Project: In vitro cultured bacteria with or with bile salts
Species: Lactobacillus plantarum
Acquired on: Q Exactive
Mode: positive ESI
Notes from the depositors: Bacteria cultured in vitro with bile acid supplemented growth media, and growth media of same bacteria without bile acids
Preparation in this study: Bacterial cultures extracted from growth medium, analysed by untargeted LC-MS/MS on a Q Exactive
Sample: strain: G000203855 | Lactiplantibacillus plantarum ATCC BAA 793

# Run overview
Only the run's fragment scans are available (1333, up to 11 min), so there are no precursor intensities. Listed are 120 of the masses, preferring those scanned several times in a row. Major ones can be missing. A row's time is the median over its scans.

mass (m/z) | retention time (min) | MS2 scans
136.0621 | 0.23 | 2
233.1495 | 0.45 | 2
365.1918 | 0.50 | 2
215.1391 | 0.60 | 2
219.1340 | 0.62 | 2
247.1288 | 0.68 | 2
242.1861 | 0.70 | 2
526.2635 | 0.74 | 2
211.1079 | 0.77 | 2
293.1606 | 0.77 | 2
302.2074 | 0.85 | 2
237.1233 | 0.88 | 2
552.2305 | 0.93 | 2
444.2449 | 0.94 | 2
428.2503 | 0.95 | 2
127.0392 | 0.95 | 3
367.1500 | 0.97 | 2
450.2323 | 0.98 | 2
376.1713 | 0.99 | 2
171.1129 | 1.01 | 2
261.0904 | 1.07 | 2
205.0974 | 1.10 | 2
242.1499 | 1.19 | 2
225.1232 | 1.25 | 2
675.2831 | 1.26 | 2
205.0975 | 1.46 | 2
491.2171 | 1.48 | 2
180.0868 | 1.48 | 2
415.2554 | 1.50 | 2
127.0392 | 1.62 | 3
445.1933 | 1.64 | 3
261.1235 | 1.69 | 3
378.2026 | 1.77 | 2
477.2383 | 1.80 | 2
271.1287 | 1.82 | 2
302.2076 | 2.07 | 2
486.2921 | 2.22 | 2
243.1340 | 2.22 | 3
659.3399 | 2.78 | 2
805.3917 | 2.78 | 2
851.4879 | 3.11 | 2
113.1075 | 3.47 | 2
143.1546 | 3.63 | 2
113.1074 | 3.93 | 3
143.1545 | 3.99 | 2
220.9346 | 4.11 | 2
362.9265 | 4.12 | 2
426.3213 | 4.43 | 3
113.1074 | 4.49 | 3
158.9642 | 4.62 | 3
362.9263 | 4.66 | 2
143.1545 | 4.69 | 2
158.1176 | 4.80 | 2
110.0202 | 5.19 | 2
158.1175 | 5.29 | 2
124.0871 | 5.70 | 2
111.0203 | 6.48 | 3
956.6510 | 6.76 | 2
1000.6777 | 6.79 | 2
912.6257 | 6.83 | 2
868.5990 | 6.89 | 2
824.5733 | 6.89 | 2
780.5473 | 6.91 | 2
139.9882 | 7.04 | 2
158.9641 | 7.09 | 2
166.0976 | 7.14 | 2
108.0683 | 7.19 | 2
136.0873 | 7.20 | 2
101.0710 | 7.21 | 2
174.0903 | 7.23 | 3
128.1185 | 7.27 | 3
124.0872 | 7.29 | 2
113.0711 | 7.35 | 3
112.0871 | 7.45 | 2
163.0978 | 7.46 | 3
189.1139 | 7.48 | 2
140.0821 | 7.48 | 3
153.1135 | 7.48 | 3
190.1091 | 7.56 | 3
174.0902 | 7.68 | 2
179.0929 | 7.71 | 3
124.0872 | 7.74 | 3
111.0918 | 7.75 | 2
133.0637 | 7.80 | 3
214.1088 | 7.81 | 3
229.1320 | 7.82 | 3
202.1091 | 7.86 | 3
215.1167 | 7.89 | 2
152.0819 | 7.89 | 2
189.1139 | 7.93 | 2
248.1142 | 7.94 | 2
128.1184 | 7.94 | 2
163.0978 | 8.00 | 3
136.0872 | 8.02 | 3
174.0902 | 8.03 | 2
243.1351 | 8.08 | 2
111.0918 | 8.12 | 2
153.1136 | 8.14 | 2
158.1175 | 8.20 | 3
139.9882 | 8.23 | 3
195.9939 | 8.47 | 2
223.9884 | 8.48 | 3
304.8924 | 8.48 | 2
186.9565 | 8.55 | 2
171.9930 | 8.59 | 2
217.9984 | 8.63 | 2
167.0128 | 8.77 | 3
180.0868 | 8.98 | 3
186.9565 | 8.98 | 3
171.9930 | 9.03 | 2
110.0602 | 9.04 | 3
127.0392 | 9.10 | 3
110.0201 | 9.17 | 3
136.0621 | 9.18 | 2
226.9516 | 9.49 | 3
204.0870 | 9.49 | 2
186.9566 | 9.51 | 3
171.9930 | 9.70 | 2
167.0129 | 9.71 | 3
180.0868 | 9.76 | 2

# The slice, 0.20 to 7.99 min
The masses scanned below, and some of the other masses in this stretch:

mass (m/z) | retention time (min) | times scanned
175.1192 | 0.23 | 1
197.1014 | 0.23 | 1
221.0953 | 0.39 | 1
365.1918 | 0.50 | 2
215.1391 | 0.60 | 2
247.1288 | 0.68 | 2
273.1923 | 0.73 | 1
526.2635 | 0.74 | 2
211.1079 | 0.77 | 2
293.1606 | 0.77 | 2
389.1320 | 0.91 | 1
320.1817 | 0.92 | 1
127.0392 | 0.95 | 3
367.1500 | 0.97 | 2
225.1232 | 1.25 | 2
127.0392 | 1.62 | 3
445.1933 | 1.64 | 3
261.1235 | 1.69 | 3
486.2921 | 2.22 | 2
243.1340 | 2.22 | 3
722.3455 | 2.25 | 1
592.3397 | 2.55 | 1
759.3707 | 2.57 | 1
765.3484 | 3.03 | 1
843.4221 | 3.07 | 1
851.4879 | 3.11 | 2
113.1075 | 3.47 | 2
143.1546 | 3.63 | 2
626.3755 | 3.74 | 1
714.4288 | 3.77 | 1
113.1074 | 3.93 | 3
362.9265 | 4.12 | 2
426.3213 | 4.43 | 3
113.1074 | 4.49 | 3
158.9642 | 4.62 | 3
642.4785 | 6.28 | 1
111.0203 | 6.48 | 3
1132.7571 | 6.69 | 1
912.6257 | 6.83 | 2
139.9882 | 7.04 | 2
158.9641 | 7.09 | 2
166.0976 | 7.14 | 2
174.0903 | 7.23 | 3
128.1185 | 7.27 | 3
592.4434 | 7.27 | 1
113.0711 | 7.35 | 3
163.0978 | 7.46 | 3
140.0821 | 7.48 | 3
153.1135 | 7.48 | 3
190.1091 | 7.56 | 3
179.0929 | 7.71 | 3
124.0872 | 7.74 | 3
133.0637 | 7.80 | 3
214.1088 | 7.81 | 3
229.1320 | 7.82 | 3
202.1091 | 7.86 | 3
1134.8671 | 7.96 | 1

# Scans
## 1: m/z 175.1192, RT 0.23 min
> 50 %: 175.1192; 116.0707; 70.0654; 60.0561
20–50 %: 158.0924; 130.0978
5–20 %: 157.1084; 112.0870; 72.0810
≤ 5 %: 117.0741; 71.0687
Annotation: Putatively Arginine (C6H14N4O2, [M+H]+): N=C(N)NCCCC(N)C(=O)O.
Annotated peaks:
- 175.1192: precursor
- 158.0924: C6H12N3O2+ (NH3 lost)
- 157.1084: C6H13N4O+ (H2O lost)
- 130.0978: C5H12N3O+ (CH3NO lost)
- 116.0707: C5H10NO2+ from *CCCC(N)C(=O)O
- 112.0870: C5H10N3+ (CH5NO2 lost)
- 72.0810: C4H10N+ (C2H5N3O2 lost)
- 70.0654: C4H8N+ (C2H7N3O2 lost)

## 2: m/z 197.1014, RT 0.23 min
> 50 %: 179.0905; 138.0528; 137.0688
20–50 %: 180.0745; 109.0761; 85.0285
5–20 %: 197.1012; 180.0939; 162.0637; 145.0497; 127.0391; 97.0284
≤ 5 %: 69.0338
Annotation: Elutes with scan 1, and together they fit one molecule, C6H14N4O2, as [M+H]+ there and [M+Na]+ here. Tentative: Arginine (C6H14N4O2, [M+Na]+), N=C(N)NCCCC(N)C(=O)O, or a close isomer.
Annotated peaks:
- 197.1012: precursor
- 180.0745: C6H11N3NaO2+ (NH3 lost)
- 179.0905: C6H12N4NaO+ (H2O lost)
- 138.0528: C5H9NNaO2+ (CH5N3 lost)
- 137.0688: C5H10N2NaO+ (CH4N2O lost)

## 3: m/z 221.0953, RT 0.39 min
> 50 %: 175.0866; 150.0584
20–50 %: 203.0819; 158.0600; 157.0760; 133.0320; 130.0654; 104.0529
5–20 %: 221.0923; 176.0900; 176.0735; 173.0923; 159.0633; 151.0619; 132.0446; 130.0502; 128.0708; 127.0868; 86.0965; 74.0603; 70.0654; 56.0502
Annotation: Likely formula C8H16N2O3S ([M+H]+, ion C8H17N2O3S+).

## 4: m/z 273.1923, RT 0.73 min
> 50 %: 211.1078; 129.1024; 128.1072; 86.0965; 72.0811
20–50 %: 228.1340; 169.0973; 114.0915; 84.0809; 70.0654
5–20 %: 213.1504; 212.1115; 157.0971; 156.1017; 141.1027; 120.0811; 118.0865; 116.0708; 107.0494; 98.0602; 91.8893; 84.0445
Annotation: Mass differences fit C2H7N to 228.1340. Small ions: 169.0973 C8H13N2O2+, 157.0971 C7H13N2O2+, 156.1017 C8H14NO2+, 141.1027 C7H13N2O+, 129.1024 C6H13N2O+, 128.1072 C7H14NO+, 120.0811 C8H10N+, 118.0865 C5H12NO2+, 116.0708 C5H10NO2+, 114.0915 C6H12NO+, 107.0494 C7H7O+, 98.0602 C5H8NO+, 86.0965 C5H12N+, 84.0809 C5H10N+, 84.0445 C4H6NO+, 72.0811 C4H10N+, 70.0654 C4H8N+. Commonly read as 86.0965 (leucine or isoleucine immonium), 84.0809 (lysine or pipecolate immonium), 70.0654 (proline immonium), though other structures fit. Tentative formulas, best first: C12H25N4O3+ 0.35. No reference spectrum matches.

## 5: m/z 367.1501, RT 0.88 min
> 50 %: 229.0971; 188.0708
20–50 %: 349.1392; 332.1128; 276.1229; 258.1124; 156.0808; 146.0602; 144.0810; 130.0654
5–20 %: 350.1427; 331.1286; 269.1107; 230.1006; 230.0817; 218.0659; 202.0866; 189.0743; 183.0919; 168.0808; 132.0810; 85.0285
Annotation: Tentative: 1-beta-D-Glucopyranosyl-L-tryptophan (C17H22N2O7, [M+H]+), NC(Cc1cn(C2OC(CO)C(O)C(O)C2O)c2ccccc12)C(=O)O, or a close isomer.
Annotated peaks:
- 332.1128: C17H18NO6+ (H2O + NH3 lost)
- 276.1229: C15H18NO4+ (C2H5NO3 lost)
- 258.1124: C15H16NO3+ (C2H7NO4 lost)
- 230.0817: C13H12NO3+ (C4H11NO4 lost)
- 229.0971: C13H13N2O2+ (C4H10O5 lost)
- 218.0659: C8H12NO6+ (C9H11NO lost)
- 202.0866: C12H12NO2+ (C5H11NO5 lost)
- 188.0708: C11H10NO2+ (C6H13NO5 lost)
- 183.0919: C12H11N2+ (C5H12O7 lost)
- 168.0808: C12H10N+ (C5H13NO7 lost)
- 156.0808: C11H10N+
- 146.0602: C9H8NO+
- 144.0810: C10H10N+
- 132.0810: C9H10N+
- 130.0654: C9H8N+
- 85.0285: C4H5O2+

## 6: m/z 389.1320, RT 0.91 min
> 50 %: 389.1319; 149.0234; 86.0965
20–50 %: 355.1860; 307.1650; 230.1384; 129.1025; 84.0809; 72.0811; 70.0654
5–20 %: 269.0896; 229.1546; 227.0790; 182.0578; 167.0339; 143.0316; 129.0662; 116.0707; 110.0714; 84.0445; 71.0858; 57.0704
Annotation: Elutes with scan 5, and together they fit one molecule, C17H22N2O7, as [M+H]+ there and [M+Na]+ here. Without that clue: Mass differences fit C6H10O5 to 227.0790. Small ions: 129.1025 C6H13N2O+, 129.0662 C5H9N2O2+, 116.0707 C5H10NO2+, 110.0714 C5H8N3+, 86.0965 C5H12N+, 84.0809 C5H10N+, 84.0445 C4H6NO+, 72.0811 C4H10N+, 71.0858 C5H11+, 70.0654 C4H8N+, 57.0704 C4H9+. Commonly read as 86.0965 (leucine or isoleucine immonium), 84.0809 (lysine or pipecolate immonium), 84.0445 (glutamate or glutamine fragment), though other structures fit. Tentative formulas, best first: C12H26N2O10P+ 0.35; C17H22N2NaO7+ 0.33; C15H17N8O5+ 0.19. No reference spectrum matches.

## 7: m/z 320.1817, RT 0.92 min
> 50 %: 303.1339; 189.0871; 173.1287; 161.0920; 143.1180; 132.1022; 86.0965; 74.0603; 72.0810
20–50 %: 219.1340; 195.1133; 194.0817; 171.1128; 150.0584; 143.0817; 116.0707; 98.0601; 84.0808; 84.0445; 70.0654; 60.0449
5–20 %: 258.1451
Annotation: Tentative composition C13H26N3O6+.
Annotated peaks:
- 258.1451: C11H20N3O4+ (C2H6O2 lost)
- 219.1340: C9H19N2O4+ (C4H7NO2 lost)
- 195.1133: C10H15N2O2+
- 194.0817: C10H12NO3+
- 189.0871: C7H13N2O4+ (C6H13NO2 lost)
- 173.1287: C8H17N2O2+ (C5H9NO4 lost)
- 171.1128: C8H15N2O2+ (C5H11NO4 lost)
- 161.0920: C6H13N2O3+ (C7H13NO3 lost)
- 143.1180: C7H15N2O+ (C6H11NO5 lost)
- 143.0817: C6H11N2O2+ (C7H15NO4 lost)
- 132.1022: C6H14NO2+ (C7H12N2O4 lost)
- 116.0707: C5H10NO2+
- 98.0601: C5H8NO+
- 86.0965: C5H12N+
- 84.0808: C5H10N+
- 84.0445: C4H6NO+
- 74.0603: C3H8NO+
- 72.0810: C4H10N+
- 70.0654: C4H8N+
- 60.0449: C2H6NO+
Candidates for C13H25N3O6 [M+H]+, with the chance of each:
- Thr-Ser-Leu, CC(C)CC(NC(=O)C(CO)NC(=O)C(N)C(C)O)C(=O)O (10%)
- Ser-Thr-Ile, CCC(C)C(NC(=O)C(NC(=O)C(N)CO)C(C)O)C(=O)O (6%)
- Ser-Thr-Leu, CC(C)CC(NC(=O)C(NC(=O)C(N)CO)C(C)O)C(=O)O (5%)
- CCC(C)C(NC(=O)C(CO)NC(=O)C(N)CCO)C(=O)O (in silico) (4%)
- not listed (75%)

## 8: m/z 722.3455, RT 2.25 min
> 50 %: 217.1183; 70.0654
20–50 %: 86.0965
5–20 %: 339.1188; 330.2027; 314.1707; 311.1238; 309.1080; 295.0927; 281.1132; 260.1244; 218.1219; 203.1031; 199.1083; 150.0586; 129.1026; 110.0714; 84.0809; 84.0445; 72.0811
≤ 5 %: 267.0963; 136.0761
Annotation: Tentative formulas, best first: C40H45FN7O5+ 0.84. Top candidate: [M+H]+ of C40H44FN7O5. If C40H45FN7O5+: fragments: 339.1188 C24H16FO+, 330.2027 C15H28N3O5+, 314.1707 C14H24N3O5+, 311.1238 C23H16F+, 309.1080 C23H14F+, 295.0927 C22H12F+, 281.1132 C13H17N2O5+, 260.1244 C10H18N3O5+, 217.1183 C9H17N2O4+, 203.1031 C8H15N2O4+, 129.1026 C6H13N2O+, 110.0714 C5H8N3+, 86.0965 C5H12N+, 84.0809 C5H10N+, 84.0445 C4H6NO+, 72.0811 C4H10N+, 70.0654 C4H8N+. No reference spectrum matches.

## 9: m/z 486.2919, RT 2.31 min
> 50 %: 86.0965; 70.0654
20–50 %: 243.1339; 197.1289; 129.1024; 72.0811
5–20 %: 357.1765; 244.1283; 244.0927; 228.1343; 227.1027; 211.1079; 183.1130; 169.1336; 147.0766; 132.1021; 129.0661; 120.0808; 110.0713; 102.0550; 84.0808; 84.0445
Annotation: Tentative composition C22H40N5O7+.
Annotated peaks:
- 357.1765: C15H25N4O6+ (C7H15NO lost)
- 244.0927: C9H14N3O5+
- 243.1339: C11H19N2O4+
- 228.1343: C10H18N3O3+
- 227.1027: C10H15N2O4+
- 211.1079: C10H15N2O3+
- 197.1289: C10H17N2O2+
- 183.1130: C9H15N2O2+
- 169.1336: C9H17N2O+
- 147.0766: C5H11N2O3+
- 132.1021: C6H14NO2+
- 129.1024: C6H13N2O+
- 129.0661: C5H9N2O2+
- 120.0808: C8H10N+
- 110.0713: C5H8N3+
- 102.0550: C4H8NO2+
- 86.0965: C5H12N+
- 84.0808: C5H10N+
- 84.0445: C4H6NO+
- 72.0811: C4H10N+
- 70.0654: C4H8N+

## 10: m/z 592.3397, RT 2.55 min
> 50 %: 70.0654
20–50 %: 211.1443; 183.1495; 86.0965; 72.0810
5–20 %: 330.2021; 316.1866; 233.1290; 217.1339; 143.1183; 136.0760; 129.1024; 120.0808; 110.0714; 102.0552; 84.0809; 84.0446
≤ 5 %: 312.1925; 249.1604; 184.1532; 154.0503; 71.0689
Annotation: Small ions: 143.1183 C7H15N2O+, 136.0760 C8H10NO+, 129.1024 C6H13N2O+, 120.0808 C8H10N+, 110.0714 C5H8N3+, 102.0552 C4H8NO2+, 86.0965 C5H12N+, 84.0809 C5H10N+, 84.0446 C4H6NO+, 72.0810 C4H10N+, 70.0654 C4H8N+. Commonly read as 136.0760 (tyrosine immonium), 110.0714 (histidine immonium), 86.0965 (leucine or isoleucine immonium), though other structures fit. No formula scored well. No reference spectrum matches.

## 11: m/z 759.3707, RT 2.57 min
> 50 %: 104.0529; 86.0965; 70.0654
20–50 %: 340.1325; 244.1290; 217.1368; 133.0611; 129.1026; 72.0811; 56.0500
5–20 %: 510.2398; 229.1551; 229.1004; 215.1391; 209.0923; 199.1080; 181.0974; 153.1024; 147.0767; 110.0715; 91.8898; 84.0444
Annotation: Small ions: 153.1024 C8H13N2O+, 147.0767 C5H11N2O3+, 129.1026 C6H13N2O+, 110.0715 C5H8N3+, 86.0965 C5H12N+, 84.0444 C4H6NO+, 72.0811 C4H10N+, 70.0654 C4H8N+, 56.0500 C3H6N+. Commonly read as 86.0965 (leucine or isoleucine immonium), 70.0654 (proline immonium), though other structures fit. No formula scored well. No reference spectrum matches.

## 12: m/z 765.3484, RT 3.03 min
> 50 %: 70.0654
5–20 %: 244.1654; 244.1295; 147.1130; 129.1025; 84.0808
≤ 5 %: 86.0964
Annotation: Small ions: 147.1130 C6H15N2O2+, 129.1025 C6H13N2O+, 84.0808 C5H10N+, 70.0654 C4H8N+. Commonly read as 70.0654 (proline immonium), though other structures fit. No formula scored well. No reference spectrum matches.

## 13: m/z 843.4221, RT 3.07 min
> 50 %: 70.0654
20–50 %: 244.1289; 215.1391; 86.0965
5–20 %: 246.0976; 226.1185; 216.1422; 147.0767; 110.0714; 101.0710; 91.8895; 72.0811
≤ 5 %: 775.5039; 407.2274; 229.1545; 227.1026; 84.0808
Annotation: Likely formula C38H60N8O12 ([M+Na]+, ion C38H60N8NaO12+). Another ion of the same compound would help confirm this.
Annotated peaks:
- 246.0976: C10H16NO6+
- 229.1545: C11H21N2O3+
- 226.1185: C10H16N3O3+
- 215.1391: C10H19N2O3+
- 147.0767: C5H11N2O3+
- 110.0714: C5H8N3+
- 101.0710: C4H9N2O+
- 86.0965: C5H12N+
- 84.0808: C5H10N+
- 72.0811: C4H10N+
- 70.0654: C4H8N+

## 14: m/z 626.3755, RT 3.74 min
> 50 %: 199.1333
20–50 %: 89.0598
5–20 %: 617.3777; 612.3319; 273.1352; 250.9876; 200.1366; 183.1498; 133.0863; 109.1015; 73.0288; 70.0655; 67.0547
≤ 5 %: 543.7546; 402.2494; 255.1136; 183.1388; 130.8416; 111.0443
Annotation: Small ions: 133.0863 C6H13O3+, 109.1015 C8H13+, 89.0598 C4H9O2+, 73.0288 C3H5O2+, 70.0655 C4H8N+, 67.0547 C5H7+. Commonly read as 89.0598 (polyethylene glycol unit), though other structures fit. No formula scored well. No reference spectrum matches.

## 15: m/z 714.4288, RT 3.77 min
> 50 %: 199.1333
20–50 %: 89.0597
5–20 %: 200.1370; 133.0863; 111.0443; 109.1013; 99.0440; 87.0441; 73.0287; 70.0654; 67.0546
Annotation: Small ions: 133.0863 C6H13O3+, 111.0443 C6H7O2+, 109.1013 C8H13+, 99.0440 C5H7O2+, 89.0597 C4H9O2+, 87.0441 C4H7O2+, 73.0287 C3H5O2+, 70.0654 C4H8N+, 67.0546 C5H7+. Commonly read as 89.0597 (polyethylene glycol unit), though other structures fit. No formula scored well. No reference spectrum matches.

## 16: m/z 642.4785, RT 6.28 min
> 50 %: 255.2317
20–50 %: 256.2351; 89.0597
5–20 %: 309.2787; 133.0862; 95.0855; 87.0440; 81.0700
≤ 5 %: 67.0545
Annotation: Tentatively CCCCCCCCCCCCCC(=O)OCCOCCOCCOCCOCCOCCOCCOCCOCCO or a related isomer (C32H64O11, [M+NH4]+).
Annotated peaks:
- 309.2787: C20H37O2+
- 255.2317: C16H31O2+
- 133.0862: C6H13O3+
- 95.0855: C7H11+
- 89.0597: C4H9O2+
- 87.0440: C4H7O2+
- 81.0700: C6H9+
- 67.0545: C5H7+

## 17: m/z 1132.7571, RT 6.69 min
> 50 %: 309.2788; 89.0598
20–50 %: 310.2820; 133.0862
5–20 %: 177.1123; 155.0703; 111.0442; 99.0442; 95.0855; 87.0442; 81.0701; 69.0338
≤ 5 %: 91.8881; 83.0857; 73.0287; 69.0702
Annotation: Small ions: 155.0703 C8H11O3+, 133.0862 C6H13O3+, 111.0442 C6H7O2+, 99.0442 C5H7O2+, 95.0855 C7H11+, 89.0598 C4H9O2+, 87.0442 C4H7O2+, 81.0701 C6H9+, 69.0338 C4H5O+. Commonly read as 133.0862 (polyethylene glycol unit), 89.0598 (polyethylene glycol unit), though other structures fit. No formula scored well. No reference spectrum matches.

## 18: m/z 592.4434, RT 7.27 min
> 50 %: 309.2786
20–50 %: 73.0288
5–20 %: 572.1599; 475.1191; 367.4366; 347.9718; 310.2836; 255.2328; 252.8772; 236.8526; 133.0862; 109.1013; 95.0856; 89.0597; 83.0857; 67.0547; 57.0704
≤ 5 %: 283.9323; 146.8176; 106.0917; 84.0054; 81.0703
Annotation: Small ions: 133.0862 C6H13O3+, 109.1013 C8H13+, 95.0856 C7H11+, 89.0597 C4H9O2+, 83.0857 C6H11+, 73.0288 C3H5O2+, 67.0547 C5H7+, 57.0704 C4H9+. Tentative formulas, best first: C31H62NO9+ 0.08. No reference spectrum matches.

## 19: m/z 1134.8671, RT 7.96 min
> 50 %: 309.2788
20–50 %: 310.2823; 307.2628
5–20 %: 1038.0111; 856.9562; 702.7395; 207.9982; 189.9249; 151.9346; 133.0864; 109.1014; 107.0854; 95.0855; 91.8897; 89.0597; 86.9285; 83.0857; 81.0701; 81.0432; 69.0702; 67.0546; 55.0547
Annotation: Small ions: 133.0864 C6H13O3+, 109.1014 C8H13+, 107.0854 C8H11+, 95.0855 C7H11+, 89.0597 C4H9O2+, 83.0857 C6H11+, 81.0701 C6H9+, 69.0702 C5H9+, 67.0546 C5H7+, 55.0547 C4H7+. Commonly read as 89.0597 (polyethylene glycol unit), though other structures fit. No formula scored well. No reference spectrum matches.

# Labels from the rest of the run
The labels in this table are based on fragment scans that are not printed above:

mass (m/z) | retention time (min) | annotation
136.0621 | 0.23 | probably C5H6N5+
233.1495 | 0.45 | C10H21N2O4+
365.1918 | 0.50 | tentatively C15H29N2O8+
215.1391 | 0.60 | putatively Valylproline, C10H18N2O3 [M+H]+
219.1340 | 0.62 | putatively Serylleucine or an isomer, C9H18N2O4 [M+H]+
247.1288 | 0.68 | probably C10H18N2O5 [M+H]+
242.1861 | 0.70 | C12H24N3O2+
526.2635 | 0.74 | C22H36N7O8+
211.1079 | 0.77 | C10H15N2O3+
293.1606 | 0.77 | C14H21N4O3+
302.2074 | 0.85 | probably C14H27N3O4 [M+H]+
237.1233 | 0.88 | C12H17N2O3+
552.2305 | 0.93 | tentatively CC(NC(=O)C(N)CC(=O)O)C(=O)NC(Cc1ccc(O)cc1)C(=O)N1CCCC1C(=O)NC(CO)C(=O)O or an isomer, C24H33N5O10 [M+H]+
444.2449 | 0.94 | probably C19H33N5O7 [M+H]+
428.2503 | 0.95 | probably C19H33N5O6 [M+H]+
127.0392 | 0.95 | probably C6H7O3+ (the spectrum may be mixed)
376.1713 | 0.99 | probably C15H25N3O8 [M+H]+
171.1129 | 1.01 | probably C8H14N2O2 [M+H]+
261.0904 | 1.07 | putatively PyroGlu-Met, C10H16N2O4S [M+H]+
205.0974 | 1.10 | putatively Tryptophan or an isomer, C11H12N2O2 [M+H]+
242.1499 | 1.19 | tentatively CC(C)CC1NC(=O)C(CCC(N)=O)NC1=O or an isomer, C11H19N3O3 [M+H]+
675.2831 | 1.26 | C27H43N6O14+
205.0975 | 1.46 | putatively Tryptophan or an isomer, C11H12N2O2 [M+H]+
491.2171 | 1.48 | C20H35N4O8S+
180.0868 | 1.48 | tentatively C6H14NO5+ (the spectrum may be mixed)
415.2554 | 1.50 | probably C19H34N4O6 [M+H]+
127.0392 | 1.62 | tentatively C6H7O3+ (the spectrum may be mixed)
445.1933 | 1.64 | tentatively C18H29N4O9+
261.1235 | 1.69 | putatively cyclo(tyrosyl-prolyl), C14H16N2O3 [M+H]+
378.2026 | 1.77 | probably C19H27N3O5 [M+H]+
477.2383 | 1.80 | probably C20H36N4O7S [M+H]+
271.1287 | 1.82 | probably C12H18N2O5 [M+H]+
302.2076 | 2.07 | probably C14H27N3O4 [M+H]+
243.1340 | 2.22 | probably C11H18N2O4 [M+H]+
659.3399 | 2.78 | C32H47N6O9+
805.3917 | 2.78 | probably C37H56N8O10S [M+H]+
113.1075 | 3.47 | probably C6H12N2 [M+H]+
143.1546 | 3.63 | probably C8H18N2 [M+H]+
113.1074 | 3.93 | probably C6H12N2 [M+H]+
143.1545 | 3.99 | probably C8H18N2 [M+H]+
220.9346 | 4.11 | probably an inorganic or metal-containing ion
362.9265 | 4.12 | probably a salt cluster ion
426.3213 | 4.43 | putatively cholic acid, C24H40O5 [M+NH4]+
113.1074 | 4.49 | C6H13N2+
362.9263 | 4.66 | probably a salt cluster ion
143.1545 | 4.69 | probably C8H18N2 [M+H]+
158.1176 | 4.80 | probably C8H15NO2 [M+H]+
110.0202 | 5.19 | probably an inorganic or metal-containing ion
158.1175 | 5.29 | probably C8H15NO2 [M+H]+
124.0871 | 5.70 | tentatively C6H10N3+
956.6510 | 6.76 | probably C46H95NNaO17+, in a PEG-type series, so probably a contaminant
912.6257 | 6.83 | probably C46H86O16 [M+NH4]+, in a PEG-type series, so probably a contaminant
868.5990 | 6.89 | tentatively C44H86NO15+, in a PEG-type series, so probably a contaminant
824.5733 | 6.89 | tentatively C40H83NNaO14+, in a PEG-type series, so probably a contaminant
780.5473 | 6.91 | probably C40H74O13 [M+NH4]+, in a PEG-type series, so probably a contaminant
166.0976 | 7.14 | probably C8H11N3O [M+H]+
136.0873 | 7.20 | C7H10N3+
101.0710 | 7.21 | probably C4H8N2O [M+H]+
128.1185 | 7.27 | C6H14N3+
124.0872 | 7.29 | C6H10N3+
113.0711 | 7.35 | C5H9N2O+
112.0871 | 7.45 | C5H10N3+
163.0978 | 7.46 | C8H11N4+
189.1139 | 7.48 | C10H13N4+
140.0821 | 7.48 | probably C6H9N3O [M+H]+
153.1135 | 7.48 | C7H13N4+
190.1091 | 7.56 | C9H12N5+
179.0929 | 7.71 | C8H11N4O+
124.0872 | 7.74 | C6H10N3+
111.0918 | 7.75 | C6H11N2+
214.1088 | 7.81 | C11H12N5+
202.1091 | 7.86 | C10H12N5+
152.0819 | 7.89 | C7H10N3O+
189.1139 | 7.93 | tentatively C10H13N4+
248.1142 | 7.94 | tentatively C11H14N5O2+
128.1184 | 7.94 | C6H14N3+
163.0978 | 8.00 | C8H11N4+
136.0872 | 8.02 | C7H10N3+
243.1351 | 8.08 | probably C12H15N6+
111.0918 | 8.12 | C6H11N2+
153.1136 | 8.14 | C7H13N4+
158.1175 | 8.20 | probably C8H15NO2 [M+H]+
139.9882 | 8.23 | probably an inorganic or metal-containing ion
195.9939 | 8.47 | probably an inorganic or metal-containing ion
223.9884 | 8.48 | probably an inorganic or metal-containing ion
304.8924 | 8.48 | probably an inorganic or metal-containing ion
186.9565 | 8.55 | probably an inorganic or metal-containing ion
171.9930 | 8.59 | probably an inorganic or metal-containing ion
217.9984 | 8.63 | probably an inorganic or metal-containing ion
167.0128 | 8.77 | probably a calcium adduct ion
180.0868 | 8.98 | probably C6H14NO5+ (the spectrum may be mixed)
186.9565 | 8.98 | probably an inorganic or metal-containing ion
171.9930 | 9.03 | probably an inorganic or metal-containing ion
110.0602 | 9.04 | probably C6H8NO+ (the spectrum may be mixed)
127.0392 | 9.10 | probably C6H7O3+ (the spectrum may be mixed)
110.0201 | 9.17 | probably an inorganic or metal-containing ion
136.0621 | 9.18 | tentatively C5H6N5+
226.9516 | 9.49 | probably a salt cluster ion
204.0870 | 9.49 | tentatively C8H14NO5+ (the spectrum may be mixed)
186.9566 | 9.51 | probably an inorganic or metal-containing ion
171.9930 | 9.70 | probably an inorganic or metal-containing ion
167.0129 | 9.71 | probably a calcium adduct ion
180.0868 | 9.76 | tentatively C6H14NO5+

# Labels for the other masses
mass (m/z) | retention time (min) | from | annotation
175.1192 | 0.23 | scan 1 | putatively Arginine, C6H14N4O2 [M+H]+
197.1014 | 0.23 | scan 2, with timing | probably [M+Na]+ of the molecule that gives 175.1192 (putatively Arginine)
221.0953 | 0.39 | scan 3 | probably C8H16N2O3S [M+H]+
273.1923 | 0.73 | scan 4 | no label
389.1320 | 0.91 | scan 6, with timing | probably [M+Na]+ of the molecule that gives 367.1500 (tentatively 1-beta-D-Glucopyranosyl-L-tryptophan or an isomer)
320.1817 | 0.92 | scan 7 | tentatively C13H26N3O6+
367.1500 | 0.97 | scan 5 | tentatively 1-beta-D-Glucopyranosyl-L-tryptophan or an isomer, C17H22N2O7 [M+H]+
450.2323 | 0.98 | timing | probably [M+Na]+ of the molecule that gives 428.2503 (C19H33N5O6)
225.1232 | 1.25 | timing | probably [M+H-NH3]+ of the molecule that gives 242.1499 (tentatively CC(C)CC1NC(=O)C(CCC(N)=O)NC1=O or an isomer)
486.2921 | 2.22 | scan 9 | tentatively C22H40N5O7+
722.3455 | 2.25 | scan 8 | no label
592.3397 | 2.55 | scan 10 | no label
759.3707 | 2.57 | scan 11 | no label
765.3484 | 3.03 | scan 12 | no label
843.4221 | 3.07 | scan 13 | probably C38H60N8O12 [M+Na]+
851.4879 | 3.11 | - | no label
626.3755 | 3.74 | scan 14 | no label
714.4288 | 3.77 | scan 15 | no label
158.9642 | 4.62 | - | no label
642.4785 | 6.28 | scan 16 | tentatively CCCCCCCCCCCCCC(=O)OCCOCCOCCOCCOCCOCCOCCOCCOCCO or an isomer, C32H64O11 [M+NH4]+, usually a lab contaminant
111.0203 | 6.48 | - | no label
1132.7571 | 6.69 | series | probably a PEG-type polymer or detergent, in a series with steps of C2H4O
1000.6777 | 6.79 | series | probably a PEG-type polymer or detergent, in a series with steps of C2H4O
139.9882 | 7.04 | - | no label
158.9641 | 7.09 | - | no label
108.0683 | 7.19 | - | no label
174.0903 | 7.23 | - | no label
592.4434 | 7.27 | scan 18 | no label
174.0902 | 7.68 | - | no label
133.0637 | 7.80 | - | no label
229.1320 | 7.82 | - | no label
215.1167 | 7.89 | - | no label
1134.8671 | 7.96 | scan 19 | no label
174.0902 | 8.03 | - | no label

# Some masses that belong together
- At 0.23 min, 2 masses probably come from one molecule, putatively Arginine (C6H14N4O2): 175.1192 [M+H]+ and 197.1014 [M+Na]+.
- At 0.95 min, 2 masses probably come from one molecule, C19H33N5O6: 428.2503 [M+H]+ and 450.2323 [M+Na]+.
- At 0.97 min, 2 masses probably come from one molecule, tentatively 1-beta-D-Glucopyranosyl-L-tryptophan or an isomer (C17H22N2O7): 367.1500 [M+H]+ and 389.1320 [M+Na]+.
- At 1.19 min, 2 masses probably come from one molecule, tentatively CC(C)CC1NC(=O)C(CCC(N)=O)NC1=O or an isomer (C11H19N3O3): 242.1499 [M+H]+ and 225.1232 [M+H-NH3]+.